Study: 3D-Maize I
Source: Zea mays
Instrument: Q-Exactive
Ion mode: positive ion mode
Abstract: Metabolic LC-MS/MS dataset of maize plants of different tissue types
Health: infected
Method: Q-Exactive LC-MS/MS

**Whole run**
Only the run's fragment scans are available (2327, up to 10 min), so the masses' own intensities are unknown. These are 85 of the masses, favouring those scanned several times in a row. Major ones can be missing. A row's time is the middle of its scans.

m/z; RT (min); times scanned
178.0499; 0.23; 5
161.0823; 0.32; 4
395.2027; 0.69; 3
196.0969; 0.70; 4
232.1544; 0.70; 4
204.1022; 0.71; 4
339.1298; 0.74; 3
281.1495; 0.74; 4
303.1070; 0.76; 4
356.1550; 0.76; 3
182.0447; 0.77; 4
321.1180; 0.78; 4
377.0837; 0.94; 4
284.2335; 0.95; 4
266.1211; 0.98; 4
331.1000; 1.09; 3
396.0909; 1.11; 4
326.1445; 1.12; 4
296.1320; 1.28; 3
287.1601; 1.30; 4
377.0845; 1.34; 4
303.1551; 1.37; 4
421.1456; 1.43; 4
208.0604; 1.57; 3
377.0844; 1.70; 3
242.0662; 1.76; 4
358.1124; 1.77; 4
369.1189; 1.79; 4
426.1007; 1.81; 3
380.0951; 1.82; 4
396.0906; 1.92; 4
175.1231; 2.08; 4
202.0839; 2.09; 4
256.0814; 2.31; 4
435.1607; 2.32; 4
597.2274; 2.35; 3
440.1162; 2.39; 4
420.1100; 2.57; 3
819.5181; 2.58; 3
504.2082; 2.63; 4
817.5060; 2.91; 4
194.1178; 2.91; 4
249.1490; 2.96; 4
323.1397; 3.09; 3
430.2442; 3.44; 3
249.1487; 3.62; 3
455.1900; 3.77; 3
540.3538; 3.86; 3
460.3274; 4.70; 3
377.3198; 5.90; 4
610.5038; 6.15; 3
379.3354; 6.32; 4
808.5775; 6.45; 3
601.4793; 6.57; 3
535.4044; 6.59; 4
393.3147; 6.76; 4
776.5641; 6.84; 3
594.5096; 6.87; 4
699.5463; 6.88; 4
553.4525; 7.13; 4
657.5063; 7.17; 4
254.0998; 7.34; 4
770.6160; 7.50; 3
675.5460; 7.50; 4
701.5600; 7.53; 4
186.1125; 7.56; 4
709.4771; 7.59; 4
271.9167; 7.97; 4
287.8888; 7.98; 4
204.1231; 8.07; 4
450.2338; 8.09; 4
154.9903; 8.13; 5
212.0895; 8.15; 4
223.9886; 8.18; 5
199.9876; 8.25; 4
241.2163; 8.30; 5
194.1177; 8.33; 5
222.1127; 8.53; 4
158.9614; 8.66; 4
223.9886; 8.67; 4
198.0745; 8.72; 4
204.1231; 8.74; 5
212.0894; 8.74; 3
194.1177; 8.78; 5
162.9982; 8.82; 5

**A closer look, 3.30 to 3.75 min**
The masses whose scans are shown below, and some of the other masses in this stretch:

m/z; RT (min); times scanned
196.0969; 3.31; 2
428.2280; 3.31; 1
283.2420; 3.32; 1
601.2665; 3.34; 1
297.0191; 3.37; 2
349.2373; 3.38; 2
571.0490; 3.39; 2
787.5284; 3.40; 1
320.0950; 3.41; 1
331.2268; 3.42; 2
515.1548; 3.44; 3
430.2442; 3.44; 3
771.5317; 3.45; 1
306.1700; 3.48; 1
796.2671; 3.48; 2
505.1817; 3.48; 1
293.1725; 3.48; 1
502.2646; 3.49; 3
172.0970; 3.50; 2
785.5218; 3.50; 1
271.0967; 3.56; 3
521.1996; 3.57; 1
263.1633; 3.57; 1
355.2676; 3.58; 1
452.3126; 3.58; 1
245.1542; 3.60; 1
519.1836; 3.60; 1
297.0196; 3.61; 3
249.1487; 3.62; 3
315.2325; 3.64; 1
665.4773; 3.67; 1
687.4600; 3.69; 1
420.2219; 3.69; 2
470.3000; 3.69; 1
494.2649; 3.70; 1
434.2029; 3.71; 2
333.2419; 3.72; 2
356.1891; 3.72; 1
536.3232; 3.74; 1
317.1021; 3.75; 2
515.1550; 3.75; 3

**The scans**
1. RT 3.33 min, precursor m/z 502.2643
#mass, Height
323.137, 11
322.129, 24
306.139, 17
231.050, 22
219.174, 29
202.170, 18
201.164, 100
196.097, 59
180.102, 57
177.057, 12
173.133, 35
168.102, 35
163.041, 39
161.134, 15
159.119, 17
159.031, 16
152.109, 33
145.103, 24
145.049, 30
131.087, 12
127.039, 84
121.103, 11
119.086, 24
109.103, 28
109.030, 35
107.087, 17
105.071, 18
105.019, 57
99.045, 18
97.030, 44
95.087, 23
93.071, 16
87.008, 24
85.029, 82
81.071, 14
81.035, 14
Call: Ion formula C24H40NO10+; adduct and structure open. Estimated probability 1.00.
Assigned peaks: 85.029: C4H5O2+; 87.008: C3H3O3+; 105.019: C3H5O4+; 119.086: C9H11+; 127.039: C6H7O3+; 145.049: C6H9O4+; 159.031: C9H5NO2+•; 168.102: C9H14NO2+; 173.133: C13H17+; 177.057: C13H7N+•; 180.102: C10H14NO2+; 196.097: C10H14NO3+; 201.164: C15H21+; 219.174: C15H23O+; 231.050: C9H11O7+; 323.137: C16H21NO6+•

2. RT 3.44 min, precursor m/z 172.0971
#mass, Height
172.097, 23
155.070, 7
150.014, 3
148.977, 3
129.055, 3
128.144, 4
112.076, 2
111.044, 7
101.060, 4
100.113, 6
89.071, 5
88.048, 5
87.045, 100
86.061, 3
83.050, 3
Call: Ion formula C8H14NO3+; adduct and structure open. Estimated probability 0.99.
Assigned peaks: 87.045: C4H7O2+; 100.113: C6H14N+; 101.060: C5H9O2+; 111.044: C6H7O2+; 155.070: C8H11O3+; 172.097: C8H14NO3+ (precursor)

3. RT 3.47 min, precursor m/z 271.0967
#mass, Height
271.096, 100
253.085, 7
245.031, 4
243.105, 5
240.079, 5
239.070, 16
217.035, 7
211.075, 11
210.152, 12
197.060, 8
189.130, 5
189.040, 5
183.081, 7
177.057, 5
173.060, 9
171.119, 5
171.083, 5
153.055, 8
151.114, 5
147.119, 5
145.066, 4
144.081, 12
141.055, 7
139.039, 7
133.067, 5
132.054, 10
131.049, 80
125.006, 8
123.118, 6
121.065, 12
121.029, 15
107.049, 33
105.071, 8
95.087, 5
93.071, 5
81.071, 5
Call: Ion formula C16H15O4+; adduct and structure open. Estimated probability 1.00.
Assigned peaks: 107.049: C7H7O+; 121.029: C7H5O2+; 121.065: C8H9O+; 131.049: C9H7O+; 139.039: C7H7O3+; 141.055: C7H9O3+; 153.055: C8H9O3+; 173.060: C11H9O2+; 183.081: C13H11O+; 197.060: C13H9O2+; 211.075: C14H11O2+; 239.070: C15H11O3+; 271.096: C16H15O4+ (precursor)

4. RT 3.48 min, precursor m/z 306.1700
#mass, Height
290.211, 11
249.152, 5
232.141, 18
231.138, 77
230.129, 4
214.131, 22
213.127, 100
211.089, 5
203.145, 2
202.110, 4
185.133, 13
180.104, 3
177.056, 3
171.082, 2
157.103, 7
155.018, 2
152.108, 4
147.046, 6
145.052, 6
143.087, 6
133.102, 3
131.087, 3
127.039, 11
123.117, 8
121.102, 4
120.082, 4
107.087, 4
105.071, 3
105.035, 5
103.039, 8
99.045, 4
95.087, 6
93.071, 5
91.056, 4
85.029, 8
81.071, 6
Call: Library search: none. Ranked ion formulas (unconfirmed): C17H24NO4+ 0.72. If C17H24NO4+: assigned ions: 231.138 C15H19O2+, 213.127 C15H17O+, 185.133 C14H17+, 127.039 C6H7O3+, 123.117 C9H15+, 103.039 C4H7O3+, 85.029 C4H5O2+. Losses from the precursor: C2H5NO2 to 231.138.

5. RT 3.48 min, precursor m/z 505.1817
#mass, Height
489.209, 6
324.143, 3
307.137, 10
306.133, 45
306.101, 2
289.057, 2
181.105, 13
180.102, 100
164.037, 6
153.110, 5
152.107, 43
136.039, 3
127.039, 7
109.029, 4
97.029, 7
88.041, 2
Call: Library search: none. Formula: undetermined. Low-mass fragments fit 127.039 C6H7O3+, 97.029 C5H5O2+.

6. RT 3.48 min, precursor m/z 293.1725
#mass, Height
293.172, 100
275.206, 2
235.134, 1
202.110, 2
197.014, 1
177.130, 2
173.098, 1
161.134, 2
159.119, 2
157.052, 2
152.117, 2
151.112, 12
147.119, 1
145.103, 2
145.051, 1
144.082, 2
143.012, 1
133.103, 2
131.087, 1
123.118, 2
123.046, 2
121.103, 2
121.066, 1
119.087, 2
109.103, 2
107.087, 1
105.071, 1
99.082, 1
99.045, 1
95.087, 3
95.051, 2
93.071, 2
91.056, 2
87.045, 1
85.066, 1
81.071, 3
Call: Best ion formula, uncertain: C15H26NaO4+. The call may need more than this one scan.

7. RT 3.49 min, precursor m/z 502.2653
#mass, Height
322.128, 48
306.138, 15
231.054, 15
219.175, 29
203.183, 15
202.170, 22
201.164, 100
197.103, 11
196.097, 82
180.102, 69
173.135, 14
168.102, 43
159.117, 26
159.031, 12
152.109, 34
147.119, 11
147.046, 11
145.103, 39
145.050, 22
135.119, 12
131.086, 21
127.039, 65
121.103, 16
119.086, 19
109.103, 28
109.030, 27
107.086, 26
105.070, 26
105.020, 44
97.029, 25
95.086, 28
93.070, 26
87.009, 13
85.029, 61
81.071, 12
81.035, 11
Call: Ion formula C24H40NO10+; adduct and structure open. Estimated probability 1.00. Class: Prenol lipids.
Assigned peaks: 85.029: C4H5O2+; 93.070: C7H9+; 95.086: C7H11+; 97.029: C5H5O2+; 105.070: C8H9+; 107.086: C8H11+; 119.086: C9H11+; 127.039: C6H7O3+; 131.086: C10H11+; 145.050: C6H9O4+; 159.117: C12H15+; 168.102: C9H14NO2+; 180.102: C10H14NO2+; 196.097: C10H14NO3+; 201.164: C15H21+; 219.175: C15H23O+; 231.054: C12H9NO4+•

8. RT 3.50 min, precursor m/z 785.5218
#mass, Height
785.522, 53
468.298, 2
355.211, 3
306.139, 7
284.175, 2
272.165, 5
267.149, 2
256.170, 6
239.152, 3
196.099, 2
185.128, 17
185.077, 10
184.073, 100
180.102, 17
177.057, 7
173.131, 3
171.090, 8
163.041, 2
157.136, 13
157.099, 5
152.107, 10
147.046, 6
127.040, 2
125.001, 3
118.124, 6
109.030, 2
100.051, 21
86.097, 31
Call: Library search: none. Formula: undetermined. Low-mass fragments fit 100.051 C3H6N3O+, 86.097 C5H12N+.

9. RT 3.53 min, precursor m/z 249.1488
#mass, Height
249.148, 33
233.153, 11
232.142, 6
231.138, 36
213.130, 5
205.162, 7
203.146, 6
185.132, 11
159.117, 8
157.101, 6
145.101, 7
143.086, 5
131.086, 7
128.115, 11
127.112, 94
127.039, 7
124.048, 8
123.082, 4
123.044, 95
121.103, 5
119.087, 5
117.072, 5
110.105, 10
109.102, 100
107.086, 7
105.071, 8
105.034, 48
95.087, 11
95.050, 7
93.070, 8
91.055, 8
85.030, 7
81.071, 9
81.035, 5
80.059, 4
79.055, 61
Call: Ion formula C15H21O3+; adduct and structure open. Estimated probability 1.00.
Assigned peaks: 79.055: C6H7+; 81.071: C6H9+; 91.055: C7H7+; 93.070: C7H9+; 95.050: C6H7O+; 105.034: C7H5O+; 107.086: C8H11+; 109.102: C8H13+; 123.044: C7H7O2+; 127.039: C6H7O3+; 127.112: C8H15O+; 131.086: C10H11+; 143.086: C11H11+; 145.101: C11H13+; 157.101: C12H13+; 159.117: C12H15+; 185.132: C14H17+; 231.138: C15H19O2+; 249.148: C15H21O3+ (precursor)

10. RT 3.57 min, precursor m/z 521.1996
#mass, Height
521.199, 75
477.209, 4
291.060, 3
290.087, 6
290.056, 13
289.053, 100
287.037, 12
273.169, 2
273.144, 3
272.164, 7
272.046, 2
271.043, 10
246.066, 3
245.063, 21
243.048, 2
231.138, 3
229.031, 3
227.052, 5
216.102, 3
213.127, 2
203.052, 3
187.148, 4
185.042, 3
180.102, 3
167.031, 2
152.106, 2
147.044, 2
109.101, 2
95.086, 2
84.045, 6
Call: Ion formula C24H34NaO11+; adduct and structure open. Estimated probability 0.90.
Assigned peaks: 227.052: C8H12NaO6+; 245.063: C8H14NaO7+; 271.043: C9H12NaO8+; 287.037: C9H12NaO9+; 289.053: C9H14NaO9+; 521.199: C24H34NaO11+ (precursor)

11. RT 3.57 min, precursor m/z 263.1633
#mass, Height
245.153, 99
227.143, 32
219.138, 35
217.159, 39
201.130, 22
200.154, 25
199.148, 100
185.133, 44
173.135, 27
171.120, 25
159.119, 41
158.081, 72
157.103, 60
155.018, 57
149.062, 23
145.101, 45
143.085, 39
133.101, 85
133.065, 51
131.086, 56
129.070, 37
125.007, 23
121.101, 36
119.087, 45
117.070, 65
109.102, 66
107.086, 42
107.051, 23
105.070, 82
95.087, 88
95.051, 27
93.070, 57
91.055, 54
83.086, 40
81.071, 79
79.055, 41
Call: Tentatively CC1CCCC=CC2CC(O)CC2C(O)C=CC(=O)O1 (C16H24O4, [M+H-H2O]+). Estimated probability 0.58.
Assigned peaks: 79.055: C6H7+; 81.071: C6H9+; 83.086: C6H11+; 91.055: C7H7+; 93.070: C7H9+; 105.070: C8H9+; 107.086: C8H11+; 109.102: C8H13+; 117.070: C9H9+; 121.101: C9H13+; 129.070: C10H9+; 131.086: C10H11+; 133.065: C9H9O+; 133.101: C10H13+; 143.085: C11H11+; 145.101: C11H13+; 185.133: C14H17+; 199.148: C15H19+; 217.159: C15H21O+; 219.138: C14H19O2+; 227.143: C16H19O+; 245.153: C16H21O2+
Ranked candidates: CC1CCCC=CC2CC(O)CC2C(O)C=CC(=O)O1 as [M+H-H2O]+ (58%); CC1CCCC=CC2CC=CC2C(O)C=CC(=O)O1 as [M+H]+ (6%); 4-epi-8alpha-hydroxy-15-epi-brefeldin C, CC1CCCC=CC2C(O)CCC2C(O)C=CC(=O)O1 as [M+H-H2O]+ (4%); not listed (32%)

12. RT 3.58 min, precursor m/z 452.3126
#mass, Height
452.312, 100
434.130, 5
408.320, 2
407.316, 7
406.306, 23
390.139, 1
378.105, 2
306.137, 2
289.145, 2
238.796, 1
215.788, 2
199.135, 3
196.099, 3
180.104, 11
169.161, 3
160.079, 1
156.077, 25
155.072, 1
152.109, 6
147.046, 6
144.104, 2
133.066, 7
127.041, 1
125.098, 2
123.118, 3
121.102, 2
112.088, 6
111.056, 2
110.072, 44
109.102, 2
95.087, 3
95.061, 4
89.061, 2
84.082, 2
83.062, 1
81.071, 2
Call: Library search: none. Formula: undetermined. Low-mass fragments fit 156.077 C6H10N3O2+, 110.072 C5H8N3+.

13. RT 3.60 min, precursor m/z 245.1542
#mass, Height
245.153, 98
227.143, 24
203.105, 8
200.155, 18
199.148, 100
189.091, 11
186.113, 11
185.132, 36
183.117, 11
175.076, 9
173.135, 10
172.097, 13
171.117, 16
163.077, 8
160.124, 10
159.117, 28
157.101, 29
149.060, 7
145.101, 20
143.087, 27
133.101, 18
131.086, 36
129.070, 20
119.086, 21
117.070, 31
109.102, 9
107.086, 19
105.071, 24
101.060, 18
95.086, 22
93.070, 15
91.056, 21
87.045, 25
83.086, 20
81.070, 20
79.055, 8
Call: Ion formula C16H21O2+; adduct and structure open. Estimated probability 0.99.
Assigned peaks: 79.055: C6H7+; 81.070: C6H9+; 83.086: C6H11+; 87.045: C4H7O2+; 93.070: C7H9+; 95.086: C7H11+; 101.060: C5H9O2+; 107.086: C8H11+; 109.102: C8H13+; 117.070: C9H9+; 119.086: C9H11+; 129.070: C10H9+; 131.086: C10H11+; 133.101: C10H13+; 145.101: C11H13+; 149.060: C9H9O2+; 157.101: C12H13+; 159.117: C12H15+; 171.117: C13H15+; 175.076: C11H11O2+; 183.117: C14H15+; 185.132: C14H17+; 189.091: C12H13O2+; 199.148: C15H19+; 227.143: C16H19O+; 245.153: C16H21O2+ (precursor)

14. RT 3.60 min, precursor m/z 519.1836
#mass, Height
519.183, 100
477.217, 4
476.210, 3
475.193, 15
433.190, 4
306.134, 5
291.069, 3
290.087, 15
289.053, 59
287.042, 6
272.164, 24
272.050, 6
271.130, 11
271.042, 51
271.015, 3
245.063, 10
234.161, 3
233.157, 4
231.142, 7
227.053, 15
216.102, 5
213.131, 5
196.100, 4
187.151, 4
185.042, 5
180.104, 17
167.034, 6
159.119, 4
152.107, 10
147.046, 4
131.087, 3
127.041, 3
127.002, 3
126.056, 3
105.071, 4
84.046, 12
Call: Ion C24H32NaO11+, likely [M+Na]+ of C24H32O11; structure open. Estimated probability 0.92.
Assigned peaks: 127.002: C5H3O4+; 167.034: C8H7O4+; 185.042: C6H10NaO5+; 227.053: C8H12NaO6+; 245.063: C8H14NaO7+; 271.042: C9H12NaO8+; 271.130: C15H20NaO3+; 289.053: C9H14NaO9+; 291.069: C9H16NaO9+; 475.193: C23H32NaO9+; 519.183: C24H32NaO11+ (precursor)

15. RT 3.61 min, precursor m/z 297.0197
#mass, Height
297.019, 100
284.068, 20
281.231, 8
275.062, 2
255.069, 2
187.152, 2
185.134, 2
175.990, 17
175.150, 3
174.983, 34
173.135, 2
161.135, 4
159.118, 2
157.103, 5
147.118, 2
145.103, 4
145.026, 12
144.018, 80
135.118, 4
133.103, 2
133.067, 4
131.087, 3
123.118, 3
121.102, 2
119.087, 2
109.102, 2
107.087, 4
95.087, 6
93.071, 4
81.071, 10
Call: Ion C14H10NaO4S+, likely [M+Na]+ of C14H10O4S; structure open. This ion alone may not settle the call. Estimated probability 0.78.
Assigned peaks: 144.018: C7H5NaO2+•; 145.026: C7H6NaO2+; 174.983: C7H4NaO2S+; 175.990: C7H5NaO2S+•; 297.019: C14H10NaO4S+ (precursor)

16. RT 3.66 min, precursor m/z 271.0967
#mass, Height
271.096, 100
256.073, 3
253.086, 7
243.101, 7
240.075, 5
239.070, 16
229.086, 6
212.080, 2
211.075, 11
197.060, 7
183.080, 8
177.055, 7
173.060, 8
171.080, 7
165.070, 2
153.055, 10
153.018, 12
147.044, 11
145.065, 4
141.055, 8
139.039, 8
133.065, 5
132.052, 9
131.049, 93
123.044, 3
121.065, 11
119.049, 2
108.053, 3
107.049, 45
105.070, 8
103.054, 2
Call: Ion formula C16H15O4+; adduct and structure open. Estimated probability 1.00.
Assigned peaks: 105.070: C8H9+; 107.049: C7H7O+; 121.065: C8H9O+; 131.049: C9H7O+; 133.065: C9H9O+; 139.039: C7H7O3+; 141.055: C7H9O3+; 145.065: C10H9O+; 147.044: C9H7O2+; 153.018: C7H5O4+; 153.055: C8H9O3+; 171.080: C12H11O+; 173.060: C11H9O2+; 177.055: C10H9O3+; 183.080: C13H11O+; 197.060: C13H9O2+; 211.075: C14H11O2+; 229.086: C14H13O3+; 239.070: C15H11O3+; 243.101: C15H15O3+; 253.086: C16H13O3+; 271.096: C16H15O4+ (precursor)

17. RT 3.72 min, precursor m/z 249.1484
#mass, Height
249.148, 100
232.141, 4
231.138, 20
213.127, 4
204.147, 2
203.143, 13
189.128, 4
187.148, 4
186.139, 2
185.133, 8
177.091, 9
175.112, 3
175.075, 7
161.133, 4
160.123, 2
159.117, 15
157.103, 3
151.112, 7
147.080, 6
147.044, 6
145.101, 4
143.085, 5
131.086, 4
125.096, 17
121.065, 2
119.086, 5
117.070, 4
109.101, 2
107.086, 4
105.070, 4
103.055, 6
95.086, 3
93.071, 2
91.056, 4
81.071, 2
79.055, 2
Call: Ion C15H21O3+, likely [M+H]+ of C15H20O3; structure open. Estimated probability 0.87.
Assigned peaks: 79.055: C6H7+; 81.071: C6H9+; 95.086: C7H11+; 103.055: C8H7+; 105.070: C8H9+; 107.086: C8H11+; 109.101: C8H13+; 117.070: C9H9+; 119.086: C9H11+; 121.065: C8H9O+; 125.096: C8H13O+; 131.086: C10H11+; 143.085: C11H11+; 145.101: C11H13+; 147.044: C9H7O2+; 147.080: C10H11O+; 151.112: C10H15O+; 159.117: C12H15+; 161.133: C12H17+; 175.075: C11H11O2+; 175.112: C12H15O+; 177.091: C11H13O2+; 185.133: C14H17+; 187.148: C14H19+; 189.128: C13H17O+; 203.143: C14H19O+; 213.127: C15H17O+; 231.138: C15H19O2+; 249.148: C15H21O3+ (precursor)

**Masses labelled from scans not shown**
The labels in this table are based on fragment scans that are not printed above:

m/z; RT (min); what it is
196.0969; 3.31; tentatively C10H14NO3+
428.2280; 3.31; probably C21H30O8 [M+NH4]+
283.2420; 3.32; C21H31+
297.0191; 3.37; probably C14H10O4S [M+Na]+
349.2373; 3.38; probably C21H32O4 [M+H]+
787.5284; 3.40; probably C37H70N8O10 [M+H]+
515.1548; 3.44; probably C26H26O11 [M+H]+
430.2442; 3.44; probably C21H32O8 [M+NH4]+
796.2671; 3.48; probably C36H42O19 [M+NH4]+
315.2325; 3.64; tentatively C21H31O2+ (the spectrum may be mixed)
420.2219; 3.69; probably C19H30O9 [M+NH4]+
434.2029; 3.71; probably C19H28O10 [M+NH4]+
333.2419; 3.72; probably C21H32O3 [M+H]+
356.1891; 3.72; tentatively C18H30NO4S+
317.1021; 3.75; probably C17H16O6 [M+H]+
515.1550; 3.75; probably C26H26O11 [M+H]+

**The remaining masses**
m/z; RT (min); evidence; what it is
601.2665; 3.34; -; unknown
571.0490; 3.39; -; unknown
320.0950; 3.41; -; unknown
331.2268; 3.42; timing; probably [M+H-H2O]+ of the molecule that gives 349.2373 (C21H32O4)
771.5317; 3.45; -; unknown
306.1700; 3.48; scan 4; unknown
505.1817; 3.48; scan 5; unknown
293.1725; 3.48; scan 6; tentatively C15H26NaO4+
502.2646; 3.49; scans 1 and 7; C24H40NO10+
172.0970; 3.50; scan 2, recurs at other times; C8H14NO3+ (perhaps background, or a peak's tail)
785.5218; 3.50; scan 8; unknown
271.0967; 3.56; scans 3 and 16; C16H15O4+
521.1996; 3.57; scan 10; C24H34NaO11+
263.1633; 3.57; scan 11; tentatively CC1CCCC=CC2CC(O)CC2C(O)C=CC(=O)O1, C16H24O4 [M+H-H2O]+
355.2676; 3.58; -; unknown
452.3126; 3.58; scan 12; unknown
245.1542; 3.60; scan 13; C16H21O2+
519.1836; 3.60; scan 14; probably C24H32O11 [M+Na]+
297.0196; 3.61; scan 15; probably C14H10O4S [M+Na]+
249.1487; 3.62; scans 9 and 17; probably C15H20O3 [M+H]+
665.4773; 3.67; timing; probably [2M+H]+ of the molecule that gives 333.2419 (C21H32O3)
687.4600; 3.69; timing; probably [2M+Na]+ of the molecule that gives 333.2419 (C21H32O3)
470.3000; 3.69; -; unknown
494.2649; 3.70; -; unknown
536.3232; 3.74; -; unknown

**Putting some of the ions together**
- At 3.38 min, 2 masses probably come from one molecule, C21H32O4: 349.2373 [M+H]+ and 331.2268 [M+H-H2O]+.
- At 3.72 min, 3 masses probably come from one molecule, C21H32O3: 333.2419 [M+H]+, 665.4773 [2M+H]+ and 687.4600 [2M+Na]+.